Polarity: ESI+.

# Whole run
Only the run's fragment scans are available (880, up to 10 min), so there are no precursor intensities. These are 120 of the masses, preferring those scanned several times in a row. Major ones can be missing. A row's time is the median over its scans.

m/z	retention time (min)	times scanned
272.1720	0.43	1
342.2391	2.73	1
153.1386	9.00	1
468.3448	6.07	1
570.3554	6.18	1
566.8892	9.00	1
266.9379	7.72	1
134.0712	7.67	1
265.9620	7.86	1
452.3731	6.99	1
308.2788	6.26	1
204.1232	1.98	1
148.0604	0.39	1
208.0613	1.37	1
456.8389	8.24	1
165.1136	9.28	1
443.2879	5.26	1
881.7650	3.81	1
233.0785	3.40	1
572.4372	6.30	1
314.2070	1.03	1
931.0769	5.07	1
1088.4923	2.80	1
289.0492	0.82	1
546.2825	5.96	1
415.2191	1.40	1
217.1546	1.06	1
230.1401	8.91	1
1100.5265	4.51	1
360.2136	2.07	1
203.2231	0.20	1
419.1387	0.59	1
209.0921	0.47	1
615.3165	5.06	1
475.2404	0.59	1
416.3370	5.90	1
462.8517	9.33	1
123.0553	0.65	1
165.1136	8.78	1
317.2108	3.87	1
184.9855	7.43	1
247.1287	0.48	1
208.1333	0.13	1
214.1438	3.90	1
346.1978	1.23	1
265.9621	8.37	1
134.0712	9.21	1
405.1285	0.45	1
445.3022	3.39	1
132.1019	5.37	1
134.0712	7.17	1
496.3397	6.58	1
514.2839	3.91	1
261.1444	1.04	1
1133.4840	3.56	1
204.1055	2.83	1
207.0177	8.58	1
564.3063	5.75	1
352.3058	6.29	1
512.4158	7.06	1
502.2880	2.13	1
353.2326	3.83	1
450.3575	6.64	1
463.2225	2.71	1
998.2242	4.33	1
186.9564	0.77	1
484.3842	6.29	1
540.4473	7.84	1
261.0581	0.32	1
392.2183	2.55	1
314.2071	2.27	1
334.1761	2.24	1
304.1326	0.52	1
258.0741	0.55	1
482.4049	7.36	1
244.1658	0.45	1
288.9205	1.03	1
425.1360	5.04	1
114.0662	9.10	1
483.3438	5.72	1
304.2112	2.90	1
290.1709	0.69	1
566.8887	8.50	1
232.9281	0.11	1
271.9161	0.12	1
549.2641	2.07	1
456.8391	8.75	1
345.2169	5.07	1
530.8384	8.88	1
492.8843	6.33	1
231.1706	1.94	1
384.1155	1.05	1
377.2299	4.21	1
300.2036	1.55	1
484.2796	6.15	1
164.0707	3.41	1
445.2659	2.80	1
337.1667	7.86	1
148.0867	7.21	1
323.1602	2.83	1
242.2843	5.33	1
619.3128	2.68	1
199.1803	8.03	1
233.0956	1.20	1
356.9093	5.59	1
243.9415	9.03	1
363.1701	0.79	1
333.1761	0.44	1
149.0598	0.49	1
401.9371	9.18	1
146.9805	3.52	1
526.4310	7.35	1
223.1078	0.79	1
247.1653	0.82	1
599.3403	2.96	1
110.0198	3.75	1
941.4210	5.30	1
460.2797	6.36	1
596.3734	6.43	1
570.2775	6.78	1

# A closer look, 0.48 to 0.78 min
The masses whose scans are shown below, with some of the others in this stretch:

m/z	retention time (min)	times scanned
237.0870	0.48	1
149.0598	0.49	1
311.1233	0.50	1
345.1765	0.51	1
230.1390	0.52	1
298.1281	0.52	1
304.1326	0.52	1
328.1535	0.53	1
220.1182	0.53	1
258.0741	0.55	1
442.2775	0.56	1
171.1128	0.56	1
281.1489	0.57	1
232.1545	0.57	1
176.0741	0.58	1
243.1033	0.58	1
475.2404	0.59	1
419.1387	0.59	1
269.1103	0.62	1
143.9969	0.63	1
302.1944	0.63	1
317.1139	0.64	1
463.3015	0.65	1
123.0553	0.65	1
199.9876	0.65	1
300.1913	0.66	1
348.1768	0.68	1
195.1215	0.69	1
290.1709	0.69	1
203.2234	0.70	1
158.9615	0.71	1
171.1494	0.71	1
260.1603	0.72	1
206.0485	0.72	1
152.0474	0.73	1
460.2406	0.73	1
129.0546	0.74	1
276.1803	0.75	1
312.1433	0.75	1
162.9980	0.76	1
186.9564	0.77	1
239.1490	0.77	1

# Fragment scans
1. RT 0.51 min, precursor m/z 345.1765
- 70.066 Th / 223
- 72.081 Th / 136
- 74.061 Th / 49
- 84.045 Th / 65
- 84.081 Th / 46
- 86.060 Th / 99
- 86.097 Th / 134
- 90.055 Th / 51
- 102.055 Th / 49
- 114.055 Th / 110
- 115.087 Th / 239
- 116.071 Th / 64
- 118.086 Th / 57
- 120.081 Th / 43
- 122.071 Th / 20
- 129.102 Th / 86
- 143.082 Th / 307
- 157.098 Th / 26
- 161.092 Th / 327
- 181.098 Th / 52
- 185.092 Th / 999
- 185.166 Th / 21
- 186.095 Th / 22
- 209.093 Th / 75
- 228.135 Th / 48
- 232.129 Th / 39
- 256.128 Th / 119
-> [M+H]+ of C14H24N4O6; a weak lead is CC(=O)NC(C)C(=O)NC(C)C(=O)NC(C)C(=O)NC(C)C(=O)O or something close to it.
Assigned peaks:
  256.128 C11H18N3O4+ loss of C3H7NO2
  228.135 C10H18N3O3+
  209.093 C10H13N2O3+
  185.092 C8H13N2O3+
  181.098 C9H13N2O2+
  161.092 C6H13N2O3+
  143.082 C6H11N2O2+
  129.102 C6H13N2O+
  120.081 C8H10N+
  118.086 C5H12NO2+
  116.071 C5H10NO2+
  115.087 C5H11N2O+
  114.055 C5H8NO2+
  102.055 C4H8NO2+
  90.055 C3H8NO2+
  86.097 C5H12N+
  86.060 C4H8NO+
  84.081 C5H10N+
  84.045 C4H6NO+
  74.061 C3H8NO+
  72.081 C4H10N+
  70.066 C4H8N+

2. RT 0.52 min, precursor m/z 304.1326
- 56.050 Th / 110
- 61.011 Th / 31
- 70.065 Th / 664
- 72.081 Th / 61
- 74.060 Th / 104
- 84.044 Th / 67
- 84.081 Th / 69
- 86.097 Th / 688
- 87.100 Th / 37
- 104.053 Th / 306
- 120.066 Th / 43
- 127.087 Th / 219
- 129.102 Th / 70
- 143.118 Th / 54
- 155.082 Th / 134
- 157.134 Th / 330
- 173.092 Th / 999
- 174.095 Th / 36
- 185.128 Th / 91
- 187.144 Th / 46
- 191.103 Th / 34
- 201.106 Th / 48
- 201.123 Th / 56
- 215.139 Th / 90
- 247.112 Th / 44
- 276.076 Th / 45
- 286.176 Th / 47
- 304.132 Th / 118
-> Ion C12H22N3O4S+, likely [M+H]+ of C12H21N3O4S; structure open.
Assigned peaks:
  304.132 precursor
  247.112 C10H19N2O3S+ loss of C2H3NO
  215.139 C10H19N2O3+ loss of C2H3NOS
  201.123 C9H17N2O3+
  201.106 C9H17N2OS+
  187.144 C9H19N2O2+
  185.128 C9H17N2O2+
  173.092 C7H13N2O3+
  157.134 C8H17N2O+
  155.082 C7H11N2O2+
  143.118 C7H15N2O+
  129.102 C6H13N2O+
  127.087 C6H11N2O+
  120.066 C4H10NO3+
  104.053 C4H10NS+
  86.097 C5H12N+
  84.081 C5H10N+
  84.044 C4H6NO+
  74.060 C3H8NO+
  72.081 C4H10N+
  70.065 C4H8N+
  56.050 C3H6N+

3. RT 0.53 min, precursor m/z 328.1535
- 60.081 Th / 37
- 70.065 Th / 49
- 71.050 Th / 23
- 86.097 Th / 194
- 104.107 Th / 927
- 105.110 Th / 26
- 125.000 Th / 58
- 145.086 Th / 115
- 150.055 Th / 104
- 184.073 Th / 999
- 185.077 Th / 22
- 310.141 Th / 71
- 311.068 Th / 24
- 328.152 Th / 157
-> Tentatively the lipid LPC 4:0 (C12H26NO7P, [M+H]+).
Assigned peaks:
  328.152 precursor
  310.141 C12H25NO6P+ loss of H2O
  184.073 C5H15NO4P+
  150.055 C8H8NO2+
  145.086 C7H13O3+
  125.000 C2H6O4P+
  104.107 C5H14NO+
  86.097 C5H12N+
  70.065 C4H8N+

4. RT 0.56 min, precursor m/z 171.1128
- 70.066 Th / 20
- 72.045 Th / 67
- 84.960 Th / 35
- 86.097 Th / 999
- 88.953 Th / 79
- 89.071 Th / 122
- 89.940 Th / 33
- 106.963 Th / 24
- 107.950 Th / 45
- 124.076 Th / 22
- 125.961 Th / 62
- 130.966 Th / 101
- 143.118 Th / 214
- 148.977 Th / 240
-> The ion is C8H15N2O2+.
Assigned peaks:
  143.118 C7H15N2O+ loss of CO
  89.071 C3H9N2O+ loss of C5H6O
  86.097 C5H12N+ loss of C3H3NO2
  72.045 C3H6NO+ loss of C5H9NO
Structure candidates for C8H14N2O2 [M+H]+, most likely first:
  2-methyl-5-propan-2-yl-2,5-dihydropyrazine-3,6-diol, CC1N=C(O)C(C(C)C)N=C1O: 0.07
  3-(2-methylpropyl)piperazine-2,5-dione, CC(C)CC1NC(=O)CNC1=O: 0.04
  other: 0.89

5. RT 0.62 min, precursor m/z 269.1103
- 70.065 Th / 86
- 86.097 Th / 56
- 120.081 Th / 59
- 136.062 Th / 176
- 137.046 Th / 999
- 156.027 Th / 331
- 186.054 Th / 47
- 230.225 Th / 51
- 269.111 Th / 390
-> The ion is C10H18N2NaO5+. This ion alone may not settle the call.

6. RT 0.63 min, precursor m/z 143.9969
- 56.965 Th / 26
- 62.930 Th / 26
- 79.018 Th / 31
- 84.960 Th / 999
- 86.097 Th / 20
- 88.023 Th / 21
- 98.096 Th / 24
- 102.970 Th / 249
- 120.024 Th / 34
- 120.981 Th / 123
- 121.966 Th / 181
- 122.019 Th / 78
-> Likely inorganic or metal-containing ion.

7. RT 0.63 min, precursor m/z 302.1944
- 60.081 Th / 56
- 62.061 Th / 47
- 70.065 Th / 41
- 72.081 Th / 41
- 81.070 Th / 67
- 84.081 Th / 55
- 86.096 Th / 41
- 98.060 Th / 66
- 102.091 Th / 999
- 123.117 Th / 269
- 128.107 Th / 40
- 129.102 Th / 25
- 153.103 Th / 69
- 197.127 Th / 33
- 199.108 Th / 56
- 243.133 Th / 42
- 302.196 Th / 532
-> Low-mass fragments fit 153.103 C8H13N2O+, 123.117 C9H15+, 102.091 C5H12NO+, 98.060 C5H8NO+, 84.081 C5H10N+, 81.070 C6H9+, 60.081 C3H10N+.

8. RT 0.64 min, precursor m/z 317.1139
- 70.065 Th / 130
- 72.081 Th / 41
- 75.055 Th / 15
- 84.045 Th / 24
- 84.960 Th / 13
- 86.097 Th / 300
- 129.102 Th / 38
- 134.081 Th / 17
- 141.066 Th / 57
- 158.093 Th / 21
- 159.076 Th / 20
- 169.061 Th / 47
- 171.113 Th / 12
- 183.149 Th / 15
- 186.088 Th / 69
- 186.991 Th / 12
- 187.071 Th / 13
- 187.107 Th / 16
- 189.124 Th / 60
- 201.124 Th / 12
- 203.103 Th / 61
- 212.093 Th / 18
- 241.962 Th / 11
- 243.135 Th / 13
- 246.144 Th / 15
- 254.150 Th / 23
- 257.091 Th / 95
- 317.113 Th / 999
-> Best ion formula, uncertain: C11H22N2NaO5S+. This ion alone may not settle the call.
Assigned peaks:
  317.113 precursor
  212.093 C10H14NO4+
  203.103 C8H15N2O4+
  189.124 C8H17N2O3+
  187.107 C8H15N2O3+
  187.071 C7H11N2O4+
  183.149 C10H19N2O+
  171.113 C8H15N2O2+
  169.061 C7H9N2O3+
  159.076 C6H11N2O3+
  141.066 C6H9N2O2+
  134.081 C5H12NO3+
  129.102 C6H13N2O+
  86.097 C5H12N+
  84.045 C4H6NO+
  75.055 C2H7N2O+
  72.081 C4H10N+
  70.065 C4H8N+

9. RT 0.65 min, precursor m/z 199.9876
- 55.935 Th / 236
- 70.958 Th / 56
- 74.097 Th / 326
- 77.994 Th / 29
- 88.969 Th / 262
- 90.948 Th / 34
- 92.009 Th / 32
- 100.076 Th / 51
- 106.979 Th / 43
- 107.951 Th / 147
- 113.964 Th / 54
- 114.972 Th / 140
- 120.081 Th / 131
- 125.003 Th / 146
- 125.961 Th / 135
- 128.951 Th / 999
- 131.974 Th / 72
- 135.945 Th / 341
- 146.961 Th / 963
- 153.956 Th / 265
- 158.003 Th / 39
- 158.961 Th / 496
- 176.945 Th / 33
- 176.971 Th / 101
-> Likely inorganic or metal-containing ion.

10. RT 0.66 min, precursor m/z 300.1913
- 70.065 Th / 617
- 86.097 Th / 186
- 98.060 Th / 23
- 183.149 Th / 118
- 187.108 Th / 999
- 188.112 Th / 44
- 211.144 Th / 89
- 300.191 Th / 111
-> Ion C14H26N3O4+, likely [M+H]+ of C14H25N3O4; structure open. Class: Carboxylic acids and derivatives.
Assigned peaks:
  300.191 precursor
  211.144 C11H19N2O2+ loss of C3H7NO2
  187.108 C8H15N2O3+
  183.149 C10H19N2O+
  86.097 C5H12N+
  70.065 C4H8N+
Structure candidates for C14H25N3O4 [M+H]+, most likely first:
  Ile-Pro-Ala, CCC(C)C(N)C(=O)N1CCCC1C(=O)NC(C)C(=O)O: 0.16
  Leu-Pro-Ala, CC(C)CC(N)C(=O)N1CCCC1C(=O)NC(C)C(=O)O: 0.11
  other: 0.73

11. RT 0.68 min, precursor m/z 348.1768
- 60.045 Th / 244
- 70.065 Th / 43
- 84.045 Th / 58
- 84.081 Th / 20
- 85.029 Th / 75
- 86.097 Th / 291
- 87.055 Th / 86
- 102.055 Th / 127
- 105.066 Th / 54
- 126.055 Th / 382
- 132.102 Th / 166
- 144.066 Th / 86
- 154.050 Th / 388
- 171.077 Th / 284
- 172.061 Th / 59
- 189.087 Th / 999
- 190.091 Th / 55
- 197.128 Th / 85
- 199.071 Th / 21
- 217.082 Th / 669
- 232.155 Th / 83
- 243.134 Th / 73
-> Ion C14H26N3O7+, likely [M+H]+ of C14H25N3O7; structure open. Class: Carboxylic acids and derivatives.
Assigned peaks:
  243.134 C11H19N2O4+
  232.155 C11H22NO4+
  217.082 C8H13N2O5+
  197.128 C10H17N2O2+
  189.087 C7H13N2O4+
  172.061 C7H10NO4+
  171.077 C7H11N2O3+
  154.050 C7H8NO3+
  144.066 C6H10NO3+
  132.102 C6H14NO2+
  126.055 C6H8NO2+
  105.066 C3H9N2O2+
  102.055 C4H8NO2+
  87.055 C3H7N2O+
  86.097 C5H12N+
  85.029 C4H5O2+
  84.045 C4H6NO+
  70.065 C4H8N+
  60.045 C2H6NO+
Structure candidates for C14H25N3O7 [M+H]+, most likely first:
  Ser-Glu-Leu, CC(C)CC(NC(=O)C(CCC(=O)O)NC(=O)C(N)CO)C(=O)O: 0.24
  Ser-Glu-Ile, CCC(C)C(NC(=O)C(CCC(=O)O)NC(=O)C(N)CO)C(=O)O: 0.07
  other: 0.69

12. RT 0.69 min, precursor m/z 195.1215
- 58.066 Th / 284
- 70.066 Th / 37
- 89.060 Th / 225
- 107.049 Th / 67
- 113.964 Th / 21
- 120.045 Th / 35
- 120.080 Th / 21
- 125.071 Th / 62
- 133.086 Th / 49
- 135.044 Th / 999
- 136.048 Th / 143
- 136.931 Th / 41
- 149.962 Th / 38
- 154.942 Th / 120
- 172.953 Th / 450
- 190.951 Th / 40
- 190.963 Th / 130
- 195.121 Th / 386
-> Best ion formula, uncertain: C11H16NO2+. What was isolated is the M+1 isotope of that ion.

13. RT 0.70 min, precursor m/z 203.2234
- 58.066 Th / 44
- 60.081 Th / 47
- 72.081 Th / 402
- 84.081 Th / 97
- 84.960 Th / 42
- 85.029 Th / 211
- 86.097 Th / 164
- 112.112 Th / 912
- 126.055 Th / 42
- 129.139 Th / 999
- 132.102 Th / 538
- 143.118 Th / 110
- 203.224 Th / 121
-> The ion is C10H27N4+. This scan alone may not settle the call. Some main peaks are unassigned, so the spectrum may be mixed.

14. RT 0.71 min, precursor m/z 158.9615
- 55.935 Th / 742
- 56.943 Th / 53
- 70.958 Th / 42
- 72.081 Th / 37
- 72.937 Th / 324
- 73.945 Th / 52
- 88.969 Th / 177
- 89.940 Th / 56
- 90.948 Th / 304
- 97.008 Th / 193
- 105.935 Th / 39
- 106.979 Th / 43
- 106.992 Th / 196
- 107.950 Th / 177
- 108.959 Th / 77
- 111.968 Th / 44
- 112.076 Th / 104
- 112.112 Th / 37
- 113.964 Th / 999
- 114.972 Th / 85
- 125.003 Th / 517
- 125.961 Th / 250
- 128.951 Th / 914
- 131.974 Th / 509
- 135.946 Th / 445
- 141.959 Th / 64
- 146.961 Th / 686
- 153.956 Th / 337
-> Likely salt cluster ion.

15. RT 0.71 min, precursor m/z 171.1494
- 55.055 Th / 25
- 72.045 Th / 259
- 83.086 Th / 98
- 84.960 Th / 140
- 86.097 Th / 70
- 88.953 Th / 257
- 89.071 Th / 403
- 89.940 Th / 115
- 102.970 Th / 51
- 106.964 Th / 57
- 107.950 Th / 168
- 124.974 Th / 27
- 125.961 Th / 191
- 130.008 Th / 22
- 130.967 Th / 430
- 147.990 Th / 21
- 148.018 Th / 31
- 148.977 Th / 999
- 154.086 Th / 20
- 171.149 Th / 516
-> Best ion formula, uncertain: C9H19N2O+. Some main peaks are unassigned, so the spectrum may be mixed.

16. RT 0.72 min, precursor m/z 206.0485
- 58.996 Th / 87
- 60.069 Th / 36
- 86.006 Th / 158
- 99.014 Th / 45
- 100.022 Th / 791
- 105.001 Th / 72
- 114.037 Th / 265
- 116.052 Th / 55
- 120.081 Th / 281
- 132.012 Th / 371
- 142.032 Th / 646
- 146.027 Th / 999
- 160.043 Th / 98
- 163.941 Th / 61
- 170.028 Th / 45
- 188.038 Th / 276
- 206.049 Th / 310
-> Ion C7H12NO4S+, likely [M+H]+ of C7H11NO4S; structure open. Class: Carboxylic acids and derivatives.
Assigned peaks:
  206.049 precursor
  188.038 C7H10NO3S+ loss of H2O
  170.028 C7H8NO2S+ loss of 2 H2O
  160.043 C6H10NO2S+ loss of CH2O2
  146.027 C5H8NO2S+ loss of C2H4O2
  142.032 C6H8NOS+ loss of CH2O2 + H2O
  132.012 C4H6NO2S+ loss of C3H6O2
  116.052 C5H10NS+ loss of C2H2O4
  114.037 C5H8NS+ loss of C2H4O4
  105.001 C3H5O2S+
  100.022 C4H6NS+
  86.006 C3H4NS+
  58.996 C2H3S+
Structure candidates for C7H11NO4S [M+H]+, most likely first:
  CC(C(=O)O)C1NC(C(=O)O)CS1 (in silico): 0.09
  CC(=O)C(O)C1NC(C(=O)O)CS1 (in silico): 0.06
  other: 0.85

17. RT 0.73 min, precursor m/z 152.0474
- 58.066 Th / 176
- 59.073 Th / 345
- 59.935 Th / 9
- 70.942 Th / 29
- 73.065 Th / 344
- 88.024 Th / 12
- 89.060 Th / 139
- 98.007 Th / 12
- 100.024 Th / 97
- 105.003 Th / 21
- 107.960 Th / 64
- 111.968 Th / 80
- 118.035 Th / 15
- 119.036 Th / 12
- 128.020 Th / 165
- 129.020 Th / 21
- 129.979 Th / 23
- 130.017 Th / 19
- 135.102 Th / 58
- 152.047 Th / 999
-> Best ion formula, uncertain: C6H11KNO+. This ion alone may not settle the call.
Assigned peaks:
  152.047 precursor
  73.065 C4H9O+ loss of C2H2KN
  58.066 C3H8N+ loss of C3H3KO

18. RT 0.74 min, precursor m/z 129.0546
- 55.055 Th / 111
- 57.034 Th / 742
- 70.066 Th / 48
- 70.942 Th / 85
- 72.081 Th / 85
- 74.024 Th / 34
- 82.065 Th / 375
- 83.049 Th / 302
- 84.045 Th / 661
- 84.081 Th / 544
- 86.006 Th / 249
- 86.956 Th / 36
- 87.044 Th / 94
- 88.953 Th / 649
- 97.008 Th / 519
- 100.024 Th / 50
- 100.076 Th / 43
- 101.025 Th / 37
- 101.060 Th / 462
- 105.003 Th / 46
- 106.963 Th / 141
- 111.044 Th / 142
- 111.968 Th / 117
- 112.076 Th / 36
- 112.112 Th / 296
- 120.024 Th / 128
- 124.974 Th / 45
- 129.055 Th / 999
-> Losses from the precursor: H2O to 111.044, CO to 101.060, CH2O2 to 83.049, C2H2O3 to 55.055. Low-mass fragments fit 111.044 C6H7O2+, 101.060 C5H9O2+, 87.044 C4H7O2+, 84.045 C4H6NO+, 83.049 C5H7O+, 57.034 C3H5O+, 55.055 C4H7+. Possible markers: 84.045 (glutamate or glutamine fragment).

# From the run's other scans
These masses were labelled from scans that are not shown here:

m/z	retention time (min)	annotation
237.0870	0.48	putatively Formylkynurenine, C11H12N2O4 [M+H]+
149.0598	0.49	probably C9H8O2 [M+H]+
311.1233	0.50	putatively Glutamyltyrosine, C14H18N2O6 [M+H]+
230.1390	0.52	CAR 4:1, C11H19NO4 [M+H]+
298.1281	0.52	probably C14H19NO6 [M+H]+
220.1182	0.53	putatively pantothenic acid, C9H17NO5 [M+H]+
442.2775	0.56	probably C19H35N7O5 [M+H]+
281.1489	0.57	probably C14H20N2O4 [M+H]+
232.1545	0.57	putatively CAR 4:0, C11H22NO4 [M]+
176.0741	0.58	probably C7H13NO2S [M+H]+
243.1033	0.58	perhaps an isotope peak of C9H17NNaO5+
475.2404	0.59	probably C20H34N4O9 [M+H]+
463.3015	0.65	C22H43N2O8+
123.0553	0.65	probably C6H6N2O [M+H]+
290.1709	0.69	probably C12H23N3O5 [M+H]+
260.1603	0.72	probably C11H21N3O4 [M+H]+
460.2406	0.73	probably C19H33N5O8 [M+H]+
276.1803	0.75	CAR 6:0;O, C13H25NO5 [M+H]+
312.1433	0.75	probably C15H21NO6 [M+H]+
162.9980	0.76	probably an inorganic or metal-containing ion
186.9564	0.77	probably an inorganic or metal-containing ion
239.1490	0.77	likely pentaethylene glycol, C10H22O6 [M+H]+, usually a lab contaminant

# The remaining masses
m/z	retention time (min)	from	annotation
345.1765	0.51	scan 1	tentatively CC(=O)NC(C)C(=O)NC(C)C(=O)NC(C)C(=O)NC(C)C(=O)O or an isomer, C14H24N4O6 [M+H]+
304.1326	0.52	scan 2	probably C12H21N3O4S [M+H]+
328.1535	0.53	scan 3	tentatively LPC 4:0, C12H26NO7P [M+H]+
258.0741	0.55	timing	probably [M+K]+ of the molecule that gives 220.1182 (putatively pantothenic acid)
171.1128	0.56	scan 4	C8H15N2O2+
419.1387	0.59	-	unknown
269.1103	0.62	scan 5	probably C10H18N2NaO5+
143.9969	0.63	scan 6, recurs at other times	probably an inorganic or metal-containing ion (perhaps background, or a peak's tail)
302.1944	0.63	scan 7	unknown
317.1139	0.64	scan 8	tentatively C11H22N2NaO5S+
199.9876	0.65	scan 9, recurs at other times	probably an inorganic or metal-containing ion (perhaps background, or a peak's tail)
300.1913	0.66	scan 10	probably C14H25N3O4 [M+H]+
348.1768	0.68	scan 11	probably C14H25N3O7 [M+H]+
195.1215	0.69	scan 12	perhaps an isotope peak of C11H16NO2+
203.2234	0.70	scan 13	probably C10H27N4+ (the spectrum may be mixed)
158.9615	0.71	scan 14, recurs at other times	probably a salt cluster ion (perhaps background, or a peak's tail)
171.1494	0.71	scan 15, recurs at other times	tentatively C9H19N2O+ (the spectrum may be mixed) (perhaps background, or a peak's tail)
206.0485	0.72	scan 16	probably C7H11NO4S [M+H]+
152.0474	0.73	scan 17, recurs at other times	tentatively C6H11KNO+ (perhaps background, or a peak's tail)
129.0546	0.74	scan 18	unknown

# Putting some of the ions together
- At 0.53 min, 2 masses probably come from one molecule, putatively pantothenic acid (C9H17NO5): 220.1182 [M+H]+ and 258.0741 [M+K]+.